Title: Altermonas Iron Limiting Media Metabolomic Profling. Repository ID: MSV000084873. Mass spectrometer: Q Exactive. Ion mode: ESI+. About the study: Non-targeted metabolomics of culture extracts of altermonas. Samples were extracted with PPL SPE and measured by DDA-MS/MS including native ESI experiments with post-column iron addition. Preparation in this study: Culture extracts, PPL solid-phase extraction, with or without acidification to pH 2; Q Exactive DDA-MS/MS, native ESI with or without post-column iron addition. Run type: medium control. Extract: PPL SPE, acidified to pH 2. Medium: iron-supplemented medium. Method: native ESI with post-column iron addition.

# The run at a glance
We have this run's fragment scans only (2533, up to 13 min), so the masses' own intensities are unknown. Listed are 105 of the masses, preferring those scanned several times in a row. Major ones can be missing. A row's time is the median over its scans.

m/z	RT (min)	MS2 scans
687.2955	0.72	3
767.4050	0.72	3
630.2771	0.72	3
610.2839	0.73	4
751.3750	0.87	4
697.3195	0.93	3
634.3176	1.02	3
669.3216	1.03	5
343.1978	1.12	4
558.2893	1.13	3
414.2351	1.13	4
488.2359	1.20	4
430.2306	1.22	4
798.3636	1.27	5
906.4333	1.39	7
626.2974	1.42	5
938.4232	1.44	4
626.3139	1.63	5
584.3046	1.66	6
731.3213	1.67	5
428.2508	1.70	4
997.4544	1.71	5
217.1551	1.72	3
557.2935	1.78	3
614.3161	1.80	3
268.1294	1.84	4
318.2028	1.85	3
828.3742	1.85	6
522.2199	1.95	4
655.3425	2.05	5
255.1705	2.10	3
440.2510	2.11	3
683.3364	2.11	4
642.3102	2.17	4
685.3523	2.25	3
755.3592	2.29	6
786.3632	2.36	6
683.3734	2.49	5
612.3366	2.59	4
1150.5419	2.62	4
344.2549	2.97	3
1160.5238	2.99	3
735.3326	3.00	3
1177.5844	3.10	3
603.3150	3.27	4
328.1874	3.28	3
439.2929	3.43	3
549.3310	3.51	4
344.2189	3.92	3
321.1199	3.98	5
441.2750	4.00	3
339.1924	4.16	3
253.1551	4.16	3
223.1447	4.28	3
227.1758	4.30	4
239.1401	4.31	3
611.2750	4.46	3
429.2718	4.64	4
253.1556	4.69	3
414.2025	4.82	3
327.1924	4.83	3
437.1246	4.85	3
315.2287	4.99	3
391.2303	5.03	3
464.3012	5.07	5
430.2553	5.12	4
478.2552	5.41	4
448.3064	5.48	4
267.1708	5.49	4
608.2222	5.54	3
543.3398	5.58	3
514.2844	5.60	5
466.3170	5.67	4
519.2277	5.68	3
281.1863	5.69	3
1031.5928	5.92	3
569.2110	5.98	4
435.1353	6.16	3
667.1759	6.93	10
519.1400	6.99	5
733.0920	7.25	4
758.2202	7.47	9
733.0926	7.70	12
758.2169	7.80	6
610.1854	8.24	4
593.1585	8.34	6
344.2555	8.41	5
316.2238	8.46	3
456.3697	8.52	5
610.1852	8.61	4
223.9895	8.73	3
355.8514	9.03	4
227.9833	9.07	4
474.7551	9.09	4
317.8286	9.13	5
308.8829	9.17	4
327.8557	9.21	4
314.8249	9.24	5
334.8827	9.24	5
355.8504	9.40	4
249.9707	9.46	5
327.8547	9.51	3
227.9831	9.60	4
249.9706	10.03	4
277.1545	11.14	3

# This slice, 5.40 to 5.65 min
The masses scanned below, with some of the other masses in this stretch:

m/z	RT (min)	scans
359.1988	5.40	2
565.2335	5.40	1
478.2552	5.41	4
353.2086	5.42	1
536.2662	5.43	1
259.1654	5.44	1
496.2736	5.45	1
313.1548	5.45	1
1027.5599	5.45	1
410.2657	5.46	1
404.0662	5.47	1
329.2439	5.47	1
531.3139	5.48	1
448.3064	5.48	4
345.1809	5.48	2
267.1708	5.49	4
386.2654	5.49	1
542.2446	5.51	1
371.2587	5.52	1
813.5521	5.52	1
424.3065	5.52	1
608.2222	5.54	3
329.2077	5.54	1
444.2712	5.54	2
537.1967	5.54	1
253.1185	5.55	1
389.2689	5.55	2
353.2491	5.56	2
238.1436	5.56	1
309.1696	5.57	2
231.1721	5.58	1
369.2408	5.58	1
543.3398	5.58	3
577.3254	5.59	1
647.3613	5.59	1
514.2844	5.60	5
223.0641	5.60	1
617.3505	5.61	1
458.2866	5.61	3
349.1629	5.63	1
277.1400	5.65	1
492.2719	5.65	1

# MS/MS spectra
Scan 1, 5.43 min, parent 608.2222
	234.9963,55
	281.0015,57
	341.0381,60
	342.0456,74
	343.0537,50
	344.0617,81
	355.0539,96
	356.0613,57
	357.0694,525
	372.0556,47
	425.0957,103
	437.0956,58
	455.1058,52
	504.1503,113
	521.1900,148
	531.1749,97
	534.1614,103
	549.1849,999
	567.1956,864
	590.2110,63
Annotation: Tentative formulas, best first: C29H35N3NaO10+, score 0.24.

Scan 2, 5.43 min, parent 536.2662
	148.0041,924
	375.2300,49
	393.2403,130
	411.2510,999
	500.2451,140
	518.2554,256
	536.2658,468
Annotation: Likely CC(CCC(=O)NCCS(=O)(=O)O)C1CCC2C3C(O)CC4CC(=O)CCC4(C)C3CC(O)C12C or a close isomer (C26H43NO7S, [M+Na]+). Class: Steroids and steroid derivatives.
Peak assignments: m/z 411.2510 C24H36NaO4+; m/z 518.2554 C26H41NNaO6S+; m/z 536.2658 precursor
Structure candidates for C26H43NO7S [M+Na]+, most likely first: 29% CC(CCC(=O)NCCS(=O)(=O)O)C1CCC2C3C(O)CC4CC(=O)CCC4(C)C3CC(O)C12C; 71% other

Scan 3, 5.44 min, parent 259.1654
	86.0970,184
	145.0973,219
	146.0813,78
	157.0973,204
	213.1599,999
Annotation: Tentatively CC(C)CC(=NO)C(=O)NC(CC(C)C)C(=O)O or a related isomer (C12H22N2O4, [M+H]+).
Peak assignments: m/z 86.0970 C5H12N+; m/z 145.0973 C6H13N2O2+; m/z 146.0813 C6H12NO3+; m/z 157.0973 C7H13N2O2+; m/z 213.1599 C11H21N2O2+

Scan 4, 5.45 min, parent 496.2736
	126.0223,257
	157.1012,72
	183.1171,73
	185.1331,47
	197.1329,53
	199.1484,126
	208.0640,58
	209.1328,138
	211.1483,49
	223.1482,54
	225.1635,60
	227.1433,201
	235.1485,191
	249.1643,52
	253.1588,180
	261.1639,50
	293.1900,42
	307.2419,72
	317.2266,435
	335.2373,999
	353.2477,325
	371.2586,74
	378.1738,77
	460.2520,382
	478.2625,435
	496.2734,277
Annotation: The ion is C26H42NO6S+.
Peak assignments: m/z 126.0223 C2H8NO3S+; m/z 157.1012 C12H13+; m/z 183.1171 C14H15+; m/z 185.1331 C14H17+; m/z 197.1329 C15H17+; m/z 199.1484 C15H19+; m/z 208.0640 C7H14NO4S+; m/z 209.1328 C16H17+; m/z 211.1483 C16H19+; m/z 223.1482 C17H19+; m/z 225.1635 C17H21+; m/z 227.1433 C16H19O+; m/z 235.1485 C18H19+; m/z 249.1643 C19H21+; m/z 253.1588 C18H21O+; m/z 261.1639 C20H21+; m/z 307.2419 C23H31+; m/z 317.2266 C24H29+; m/z 335.2373 C24H31O+; m/z 353.2477 C24H33O2+; m/z 371.2586 C24H35O3+; m/z 378.1738 C20H28NO4S+; m/z 460.2520 C26H38NO4S+; m/z 478.2625 C26H40NO5S+; m/z 496.2734 precursor

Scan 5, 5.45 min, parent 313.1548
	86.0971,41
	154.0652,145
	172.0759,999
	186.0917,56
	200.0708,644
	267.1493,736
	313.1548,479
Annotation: Ion C18H21N2O3+, likely [M+H]+ of C18H20N2O3; structure open. Class: Carboxylic acids and derivatives.
Peak assignments: m/z 86.0971 C5H12N+; m/z 154.0652 C11H8N+; m/z 172.0759 C11H10NO+; m/z 186.0917 C12H12NO+; m/z 200.0708 C12H10NO2+; m/z 267.1493 C17H19N2O+; m/z 313.1548 precursor

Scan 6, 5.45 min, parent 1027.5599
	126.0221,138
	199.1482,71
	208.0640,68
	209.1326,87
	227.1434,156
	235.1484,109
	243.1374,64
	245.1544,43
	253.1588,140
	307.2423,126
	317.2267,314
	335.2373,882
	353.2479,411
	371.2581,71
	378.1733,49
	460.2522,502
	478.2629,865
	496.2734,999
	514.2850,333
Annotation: Appears at about the same time as scan 2, and the two masses fit one molecule, C26H43NO7S, as [M+Na]+ there and [2M+H]+ here. That would make the ion C52H87N2O14S2+.
Peak assignments: m/z 126.0221 C2H8NO3S+; m/z 199.1482 C15H19+; m/z 208.0640 C7H14NO4S+; m/z 227.1434 C16H19O+; m/z 243.1374 C16H19O2+; m/z 245.1544 C16H21O2+; m/z 371.2581 C24H35O3+; m/z 378.1733 C20H28NO4S+; m/z 460.2522 C26H38NO4S+; m/z 478.2629 C26H40NO5S+; m/z 496.2734 C26H42NO6S+

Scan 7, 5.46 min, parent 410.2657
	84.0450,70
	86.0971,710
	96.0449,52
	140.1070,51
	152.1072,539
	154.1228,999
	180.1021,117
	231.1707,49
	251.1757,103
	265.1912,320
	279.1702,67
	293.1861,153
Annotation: Ion C21H36N3O5+, likely [M+H]+ of C21H35N3O5; structure open. This ion alone may not settle the call.
Peak assignments: m/z 84.0450 C4H6NO+; m/z 86.0971 C5H12N+; m/z 96.0449 C5H6NO+; m/z 140.1070 C8H14NO+; m/z 152.1072 C9H14NO+; m/z 154.1228 C9H16NO+; m/z 180.1021 C10H14NO2+; m/z 231.1707 C11H23N2O3+; m/z 251.1757 C14H23N2O2+; m/z 265.1912 C15H25N2O2+; m/z 279.1702 C15H23N2O3+; m/z 293.1861 C16H25N2O3+

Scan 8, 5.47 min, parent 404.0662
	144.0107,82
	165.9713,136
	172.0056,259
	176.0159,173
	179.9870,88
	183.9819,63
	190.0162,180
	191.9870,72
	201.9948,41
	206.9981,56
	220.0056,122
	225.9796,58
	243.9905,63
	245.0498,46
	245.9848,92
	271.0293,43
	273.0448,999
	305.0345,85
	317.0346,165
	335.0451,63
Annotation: Probably not a sample metabolite as such: iron adduct ion, FeC17H20N2O6+.

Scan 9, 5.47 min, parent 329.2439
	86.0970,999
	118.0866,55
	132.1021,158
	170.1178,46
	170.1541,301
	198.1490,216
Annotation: Ion C17H33N2O4+, likely [M+H]+ of C17H32N2O4; structure open. Class: Carboxylic acids and derivatives.
Peak assignments: m/z 86.0970 C5H12N+; m/z 118.0866 C5H12NO2+; m/z 132.1021 C6H14NO2+; m/z 170.1178 C9H16NO2+; m/z 170.1541 C10H20NO+; m/z 198.1490 C11H20NO2+

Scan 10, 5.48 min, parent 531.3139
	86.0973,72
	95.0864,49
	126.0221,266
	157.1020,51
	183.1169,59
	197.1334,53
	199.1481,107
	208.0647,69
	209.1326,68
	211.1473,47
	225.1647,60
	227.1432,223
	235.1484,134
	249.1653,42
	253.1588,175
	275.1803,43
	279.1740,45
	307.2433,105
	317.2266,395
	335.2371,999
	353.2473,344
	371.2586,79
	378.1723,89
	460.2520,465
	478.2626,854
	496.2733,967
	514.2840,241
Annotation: Ion C26H47N2O7S+, likely [M+NH4]+ of C26H43NO7S; structure open. Class: Steroids and steroid derivatives.
Peak assignments: m/z 86.0973 C5H12N+; m/z 95.0864 C7H11+; m/z 126.0221 C2H8NO3S+; m/z 157.1020 C12H13+; m/z 183.1169 C14H15+; m/z 197.1334 C15H17+; m/z 199.1481 C15H19+; m/z 208.0647 C7H14NO4S+; m/z 225.1647 C17H21+; m/z 227.1432 C16H19O+; m/z 249.1653 C19H21+; m/z 307.2433 C23H31+; m/z 371.2586 C24H35O3+; m/z 460.2520 C26H38NO4S+; m/z 478.2626 C26H40NO5S+; m/z 496.2733 C26H42NO6S+; m/z 514.2840 C26H44NO7S+
Structure candidates for C26H43NO7S [M+NH4]+, most likely first: 44% 7-oxo-taurodeoxycholate, CC(CCC(=O)NCCS(=O)(=O)O)C1CCC2C3C(=O)CC4CC(O)CCC4(C)C3CC(O)C12C; 56% other

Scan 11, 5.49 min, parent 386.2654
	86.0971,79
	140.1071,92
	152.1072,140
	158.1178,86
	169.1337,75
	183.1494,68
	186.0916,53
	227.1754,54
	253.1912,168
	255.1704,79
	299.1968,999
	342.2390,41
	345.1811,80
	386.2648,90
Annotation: Tentative composition C19H36N3O5+.
Peak assignments: m/z 86.0971 C5H12N+; m/z 140.1071 C8H14NO+; m/z 152.1072 C9H14NO+; m/z 158.1178 C8H16NO2+; m/z 169.1337 C9H17N2O+; m/z 183.1494 C10H19N2O+; m/z 186.0916 C12H12NO+; m/z 227.1754 C12H23N2O2+; m/z 253.1912 C14H25N2O2+; m/z 255.1704 C13H23N2O3+; m/z 299.1968 C15H27N2O4+; m/z 342.2390 C17H32N3O4+; m/z 386.2648 precursor

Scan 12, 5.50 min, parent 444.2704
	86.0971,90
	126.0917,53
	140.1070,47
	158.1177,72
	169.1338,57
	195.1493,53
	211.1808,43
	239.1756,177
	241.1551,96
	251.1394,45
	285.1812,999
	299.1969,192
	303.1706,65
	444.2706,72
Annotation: Ion C21H38N3O7+, likely [M+H]+ of C21H37N3O7; structure open.
Peak assignments: m/z 86.0971 C5H12N+; m/z 126.0917 C7H12NO+; m/z 140.1070 C8H14NO+; m/z 158.1177 C8H16NO2+; m/z 169.1338 C9H17N2O+; m/z 195.1493 C11H19N2O+; m/z 211.1808 C12H23N2O+; m/z 239.1756 C13H23N2O2+; m/z 241.1551 C12H21N2O3+; m/z 251.1394 C13H19N2O3+; m/z 285.1812 C14H25N2O4+; m/z 299.1969 C15H27N2O4+; m/z 444.2706 precursor

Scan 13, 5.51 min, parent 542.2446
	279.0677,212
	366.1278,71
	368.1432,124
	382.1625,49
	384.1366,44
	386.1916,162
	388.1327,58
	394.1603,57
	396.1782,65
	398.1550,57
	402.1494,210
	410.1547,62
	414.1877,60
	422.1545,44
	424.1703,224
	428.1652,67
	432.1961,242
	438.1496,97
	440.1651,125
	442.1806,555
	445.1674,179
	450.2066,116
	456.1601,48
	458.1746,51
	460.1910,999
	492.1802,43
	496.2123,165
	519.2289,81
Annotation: Tentative formulas, best first: C35H32N3O3+, score 0.15.

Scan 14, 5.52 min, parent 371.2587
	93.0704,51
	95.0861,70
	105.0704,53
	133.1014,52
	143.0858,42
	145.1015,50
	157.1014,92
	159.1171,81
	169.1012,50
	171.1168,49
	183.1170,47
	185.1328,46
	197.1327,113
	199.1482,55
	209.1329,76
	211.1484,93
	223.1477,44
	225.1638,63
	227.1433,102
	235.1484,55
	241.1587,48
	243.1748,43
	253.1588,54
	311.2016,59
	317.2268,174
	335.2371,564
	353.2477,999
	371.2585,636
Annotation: The ion is C24H35O3+. Class: Steroids and steroid derivatives.
Peak assignments: m/z 93.0704 C7H9+; m/z 95.0861 C7H11+; m/z 105.0704 C8H9+; m/z 133.1014 C10H13+; m/z 143.0858 C11H11+; m/z 145.1015 C11H13+; m/z 157.1014 C12H13+; m/z 159.1171 C12H15+; m/z 169.1012 C13H13+; m/z 171.1168 C13H15+; m/z 183.1170 C14H15+; m/z 185.1328 C14H17+; m/z 197.1327 C15H17+; m/z 199.1482 C15H19+; m/z 209.1329 C16H17+; m/z 211.1484 C16H19+; m/z 223.1477 C17H19+; m/z 225.1638 C17H21+; m/z 227.1433 C16H19O+; m/z 241.1587 C17H21O+; m/z 243.1748 C17H23O+; m/z 253.1588 C18H21O+; m/z 311.2016 C21H27O2+; m/z 317.2268 C24H29+; m/z 335.2371 C24H31O+; m/z 353.2477 C24H33O2+; m/z 371.2585 precursor

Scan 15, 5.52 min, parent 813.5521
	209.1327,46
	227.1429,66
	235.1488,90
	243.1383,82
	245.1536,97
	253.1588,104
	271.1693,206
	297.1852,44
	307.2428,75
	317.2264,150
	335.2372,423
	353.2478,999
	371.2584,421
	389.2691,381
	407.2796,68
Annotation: The ion is C48H77O10+. Class: Steroids and steroid derivatives.
Peak assignments: m/z 209.1327 C16H17+; m/z 227.1429 C16H19O+; m/z 235.1488 C18H19+; m/z 243.1383 C16H19O2+; m/z 245.1536 C16H21O2+; m/z 253.1588 C18H21O+; m/z 271.1693 C18H23O2+; m/z 297.1852 C20H25O2+; m/z 307.2428 C23H31+; m/z 317.2264 C24H29+; m/z 335.2372 C24H31O+; m/z 353.2478 C24H33O2+; m/z 371.2584 C24H35O3+; m/z 389.2691 C24H37O4+; m/z 407.2796 C24H39O5+

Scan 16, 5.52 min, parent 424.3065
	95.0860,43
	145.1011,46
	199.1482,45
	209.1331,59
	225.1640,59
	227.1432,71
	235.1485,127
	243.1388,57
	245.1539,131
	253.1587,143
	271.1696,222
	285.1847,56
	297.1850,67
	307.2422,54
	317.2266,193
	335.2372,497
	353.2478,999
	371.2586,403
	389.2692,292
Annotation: Tentatively 7-Ketodeoxycholic acid, CC(CCC(=O)O)C1CCC2C3C(=O)CC4CC(O)CCC4(C)C3CC(O)C12C (C24H38O5, [M+NH4]+). Class: Steroids and steroid derivatives.
Peak assignments: m/z 95.0860 C7H11+; m/z 145.1011 C11H13+; m/z 199.1482 C15H19+; m/z 209.1331 C16H17+; m/z 225.1640 C17H21+; m/z 227.1432 C16H19O+; m/z 307.2422 C23H31+; m/z 335.2372 C24H31O+; m/z 353.2478 C24H33O2+; m/z 371.2586 C24H35O3+; m/z 389.2692 C24H37O4+
Structure candidates for C24H38O5 [M+NH4]+, most likely first: 66% 7-Ketodeoxycholic acid, CC(CCC(=O)O)C1CCC2C3C(=O)CC4CC(O)CCC4(C)C3CC(O)C12C; 34% other

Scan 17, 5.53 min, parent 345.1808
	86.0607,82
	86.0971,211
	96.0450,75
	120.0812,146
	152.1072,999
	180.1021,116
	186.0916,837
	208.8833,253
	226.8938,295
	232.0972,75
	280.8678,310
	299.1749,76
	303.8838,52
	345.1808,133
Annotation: Ion C19H25N2O4+, likely [M+H]+ of C19H24N2O4; structure open. Class: Carboxylic acids and derivatives.
Peak assignments: m/z 86.0607 C4H8NO+; m/z 86.0971 C5H12N+; m/z 96.0450 C5H6NO+; m/z 120.0812 C8H10N+; m/z 152.1072 C9H14NO+; m/z 180.1021 C10H14NO2+; m/z 186.0916 C12H12NO+; m/z 232.0972 C13H14NO3+; m/z 299.1749 C18H23N2O2+; m/z 345.1808 precursor

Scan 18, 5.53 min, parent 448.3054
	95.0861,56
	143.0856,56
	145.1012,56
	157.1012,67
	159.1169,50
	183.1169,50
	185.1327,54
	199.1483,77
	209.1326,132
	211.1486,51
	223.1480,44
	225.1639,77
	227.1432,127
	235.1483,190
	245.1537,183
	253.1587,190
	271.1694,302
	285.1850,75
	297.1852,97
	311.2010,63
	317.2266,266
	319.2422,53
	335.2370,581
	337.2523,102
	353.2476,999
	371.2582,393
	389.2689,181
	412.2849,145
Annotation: Tentative composition C26H42NO5+. Class: Steroids and steroid derivatives.
Peak assignments: m/z 95.0861 C7H11+; m/z 143.0856 C11H11+; m/z 145.1012 C11H13+; m/z 157.1012 C12H13+; m/z 159.1169 C12H15+; m/z 183.1169 C14H15+; m/z 185.1327 C14H17+; m/z 199.1483 C15H19+; m/z 209.1326 C16H17+; m/z 211.1486 C16H19+; m/z 223.1480 C17H19+; m/z 225.1639 C17H21+; m/z 227.1432 C16H19O+; m/z 235.1483 C18H19+; m/z 245.1537 C16H21O2+; m/z 271.1694 C18H23O2+; m/z 285.1850 C19H25O2+; m/z 317.2266 C24H29+; m/z 319.2422 C24H31+; m/z 335.2370 C24H31O+; m/z 337.2523 C24H33O+; m/z 353.2476 C24H33O2+; m/z 371.2582 C24H35O3+; m/z 389.2689 C24H37O4+; m/z 412.2849 C26H38NO3+

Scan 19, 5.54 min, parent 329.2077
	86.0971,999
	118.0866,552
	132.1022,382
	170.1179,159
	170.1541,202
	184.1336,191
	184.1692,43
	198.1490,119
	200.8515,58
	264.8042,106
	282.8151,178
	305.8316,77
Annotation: Ion C16H29N2O5+, likely [M+H]+ of C16H28N2O5; structure open.
Peak assignments: m/z 86.0971 C5H12N+; m/z 118.0866 C5H12NO2+; m/z 132.1022 C6H14NO2+; m/z 170.1179 C9H16NO2+; m/z 170.1541 C10H20NO+; m/z 184.1336 C10H18NO2+; m/z 184.1692 C11H22NO+; m/z 198.1490 C11H20NO2+

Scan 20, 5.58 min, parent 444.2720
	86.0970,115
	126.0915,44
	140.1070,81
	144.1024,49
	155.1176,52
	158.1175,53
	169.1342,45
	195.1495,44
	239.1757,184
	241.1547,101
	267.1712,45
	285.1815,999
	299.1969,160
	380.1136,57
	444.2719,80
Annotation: Ion C21H38N3O7+, likely [M+H]+ of C21H37N3O7; structure open. Class: Carboxylic acids and derivatives.
Peak assignments: m/z 86.0970 C5H12N+; m/z 126.0915 C7H12NO+; m/z 140.1070 C8H14NO+; m/z 144.1024 C7H14NO2+; m/z 155.1176 C8H15N2O+; m/z 158.1175 C8H16NO2+; m/z 169.1342 C9H17N2O+; m/z 195.1495 C11H19N2O+; m/z 239.1757 C13H23N2O2+; m/z 241.1547 C12H21N2O3+; m/z 267.1712 C14H23N2O3+; m/z 285.1815 C14H25N2O4+; m/z 299.1969 C15H27N2O4+; m/z 444.2719 precursor

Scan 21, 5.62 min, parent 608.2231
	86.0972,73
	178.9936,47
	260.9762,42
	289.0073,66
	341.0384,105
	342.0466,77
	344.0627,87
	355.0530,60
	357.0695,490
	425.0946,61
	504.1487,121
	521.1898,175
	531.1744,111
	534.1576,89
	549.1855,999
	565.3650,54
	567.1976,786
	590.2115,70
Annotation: Fragments with one fitting formula: 86.0972 C5H12N+. Tentative formulas, best first: C29H35N3NaO10+, score 0.22.

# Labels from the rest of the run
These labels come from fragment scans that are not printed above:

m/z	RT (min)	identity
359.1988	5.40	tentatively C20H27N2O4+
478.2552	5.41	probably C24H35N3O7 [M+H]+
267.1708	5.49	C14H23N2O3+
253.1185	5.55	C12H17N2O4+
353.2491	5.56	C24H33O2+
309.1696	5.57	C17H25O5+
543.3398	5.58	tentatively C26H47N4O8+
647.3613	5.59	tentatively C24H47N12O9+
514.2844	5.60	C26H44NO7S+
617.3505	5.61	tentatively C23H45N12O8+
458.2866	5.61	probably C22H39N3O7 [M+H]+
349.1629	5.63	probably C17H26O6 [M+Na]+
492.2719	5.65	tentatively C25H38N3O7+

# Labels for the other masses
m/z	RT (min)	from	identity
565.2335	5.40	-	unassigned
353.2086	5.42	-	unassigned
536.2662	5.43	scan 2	likely CC(CCC(=O)NCCS(=O)(=O)O)C1CCC2C3C(O)CC4CC(=O)CCC4(C)C3CC(O)C12C or an isomer, C26H43NO7S [M+Na]+
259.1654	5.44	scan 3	tentatively CC(C)CC(=NO)C(=O)NC(CC(C)C)C(=O)O or an isomer, C12H22N2O4 [M+H]+
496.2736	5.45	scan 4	C26H42NO6S+
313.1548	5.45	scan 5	probably C18H20N2O3 [M+H]+
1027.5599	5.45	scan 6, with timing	probably [2M+H]+ of the molecule that gives 536.2662 (C26H43NO7S)
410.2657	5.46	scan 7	probably C21H35N3O5 [M+H]+
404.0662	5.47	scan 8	probably an iron adduct ion
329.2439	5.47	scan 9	probably C17H32N2O4 [M+H]+
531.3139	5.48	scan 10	probably C26H43NO7S [M+NH4]+
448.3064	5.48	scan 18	tentatively C26H42NO5+
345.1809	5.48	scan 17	probably C19H24N2O4 [M+H]+
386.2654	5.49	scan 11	tentatively C19H36N3O5+
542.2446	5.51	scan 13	unassigned
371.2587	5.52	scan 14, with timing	probably [M+H-2H2O]+ of the molecule that gives 424.3065 (tentatively 7-Ketodeoxycholic acid)
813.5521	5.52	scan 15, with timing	probably [2M+H]+ of the molecule that gives 424.3065 (tentatively 7-Ketodeoxycholic acid)
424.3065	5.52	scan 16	tentatively 7-Ketodeoxycholic acid, C24H38O5 [M+NH4]+
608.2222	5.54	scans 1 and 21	unassigned
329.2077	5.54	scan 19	probably C16H28N2O5 [M+H]+
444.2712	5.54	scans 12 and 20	probably C21H37N3O7 [M+H]+
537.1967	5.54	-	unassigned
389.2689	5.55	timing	probably [M+H-H2O]+ of the molecule that gives 424.3065 (tentatively 7-Ketodeoxycholic acid)
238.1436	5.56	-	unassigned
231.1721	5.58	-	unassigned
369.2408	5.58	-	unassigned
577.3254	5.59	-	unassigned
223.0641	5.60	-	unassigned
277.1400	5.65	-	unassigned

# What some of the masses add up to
- At 5.43 min, 2 masses probably come from one molecule, likely CC(CCC(=O)NCCS(=O)(=O)O)C1CCC2C3C(O)CC4CC(=O)CCC4(C)C3CC(O)C12C or an isomer (C26H43NO7S): 536.2662 [M+Na]+ and 1027.5599 [2M+H]+.
- At 5.52 min, 4 masses probably come from one molecule, tentatively 7-Ketodeoxycholic acid (C24H38O5): 424.3065 [M+NH4]+, 389.2689 [M+H-H2O]+, 371.2587 [M+H-2H2O]+ and 813.5521 [2M+H]+.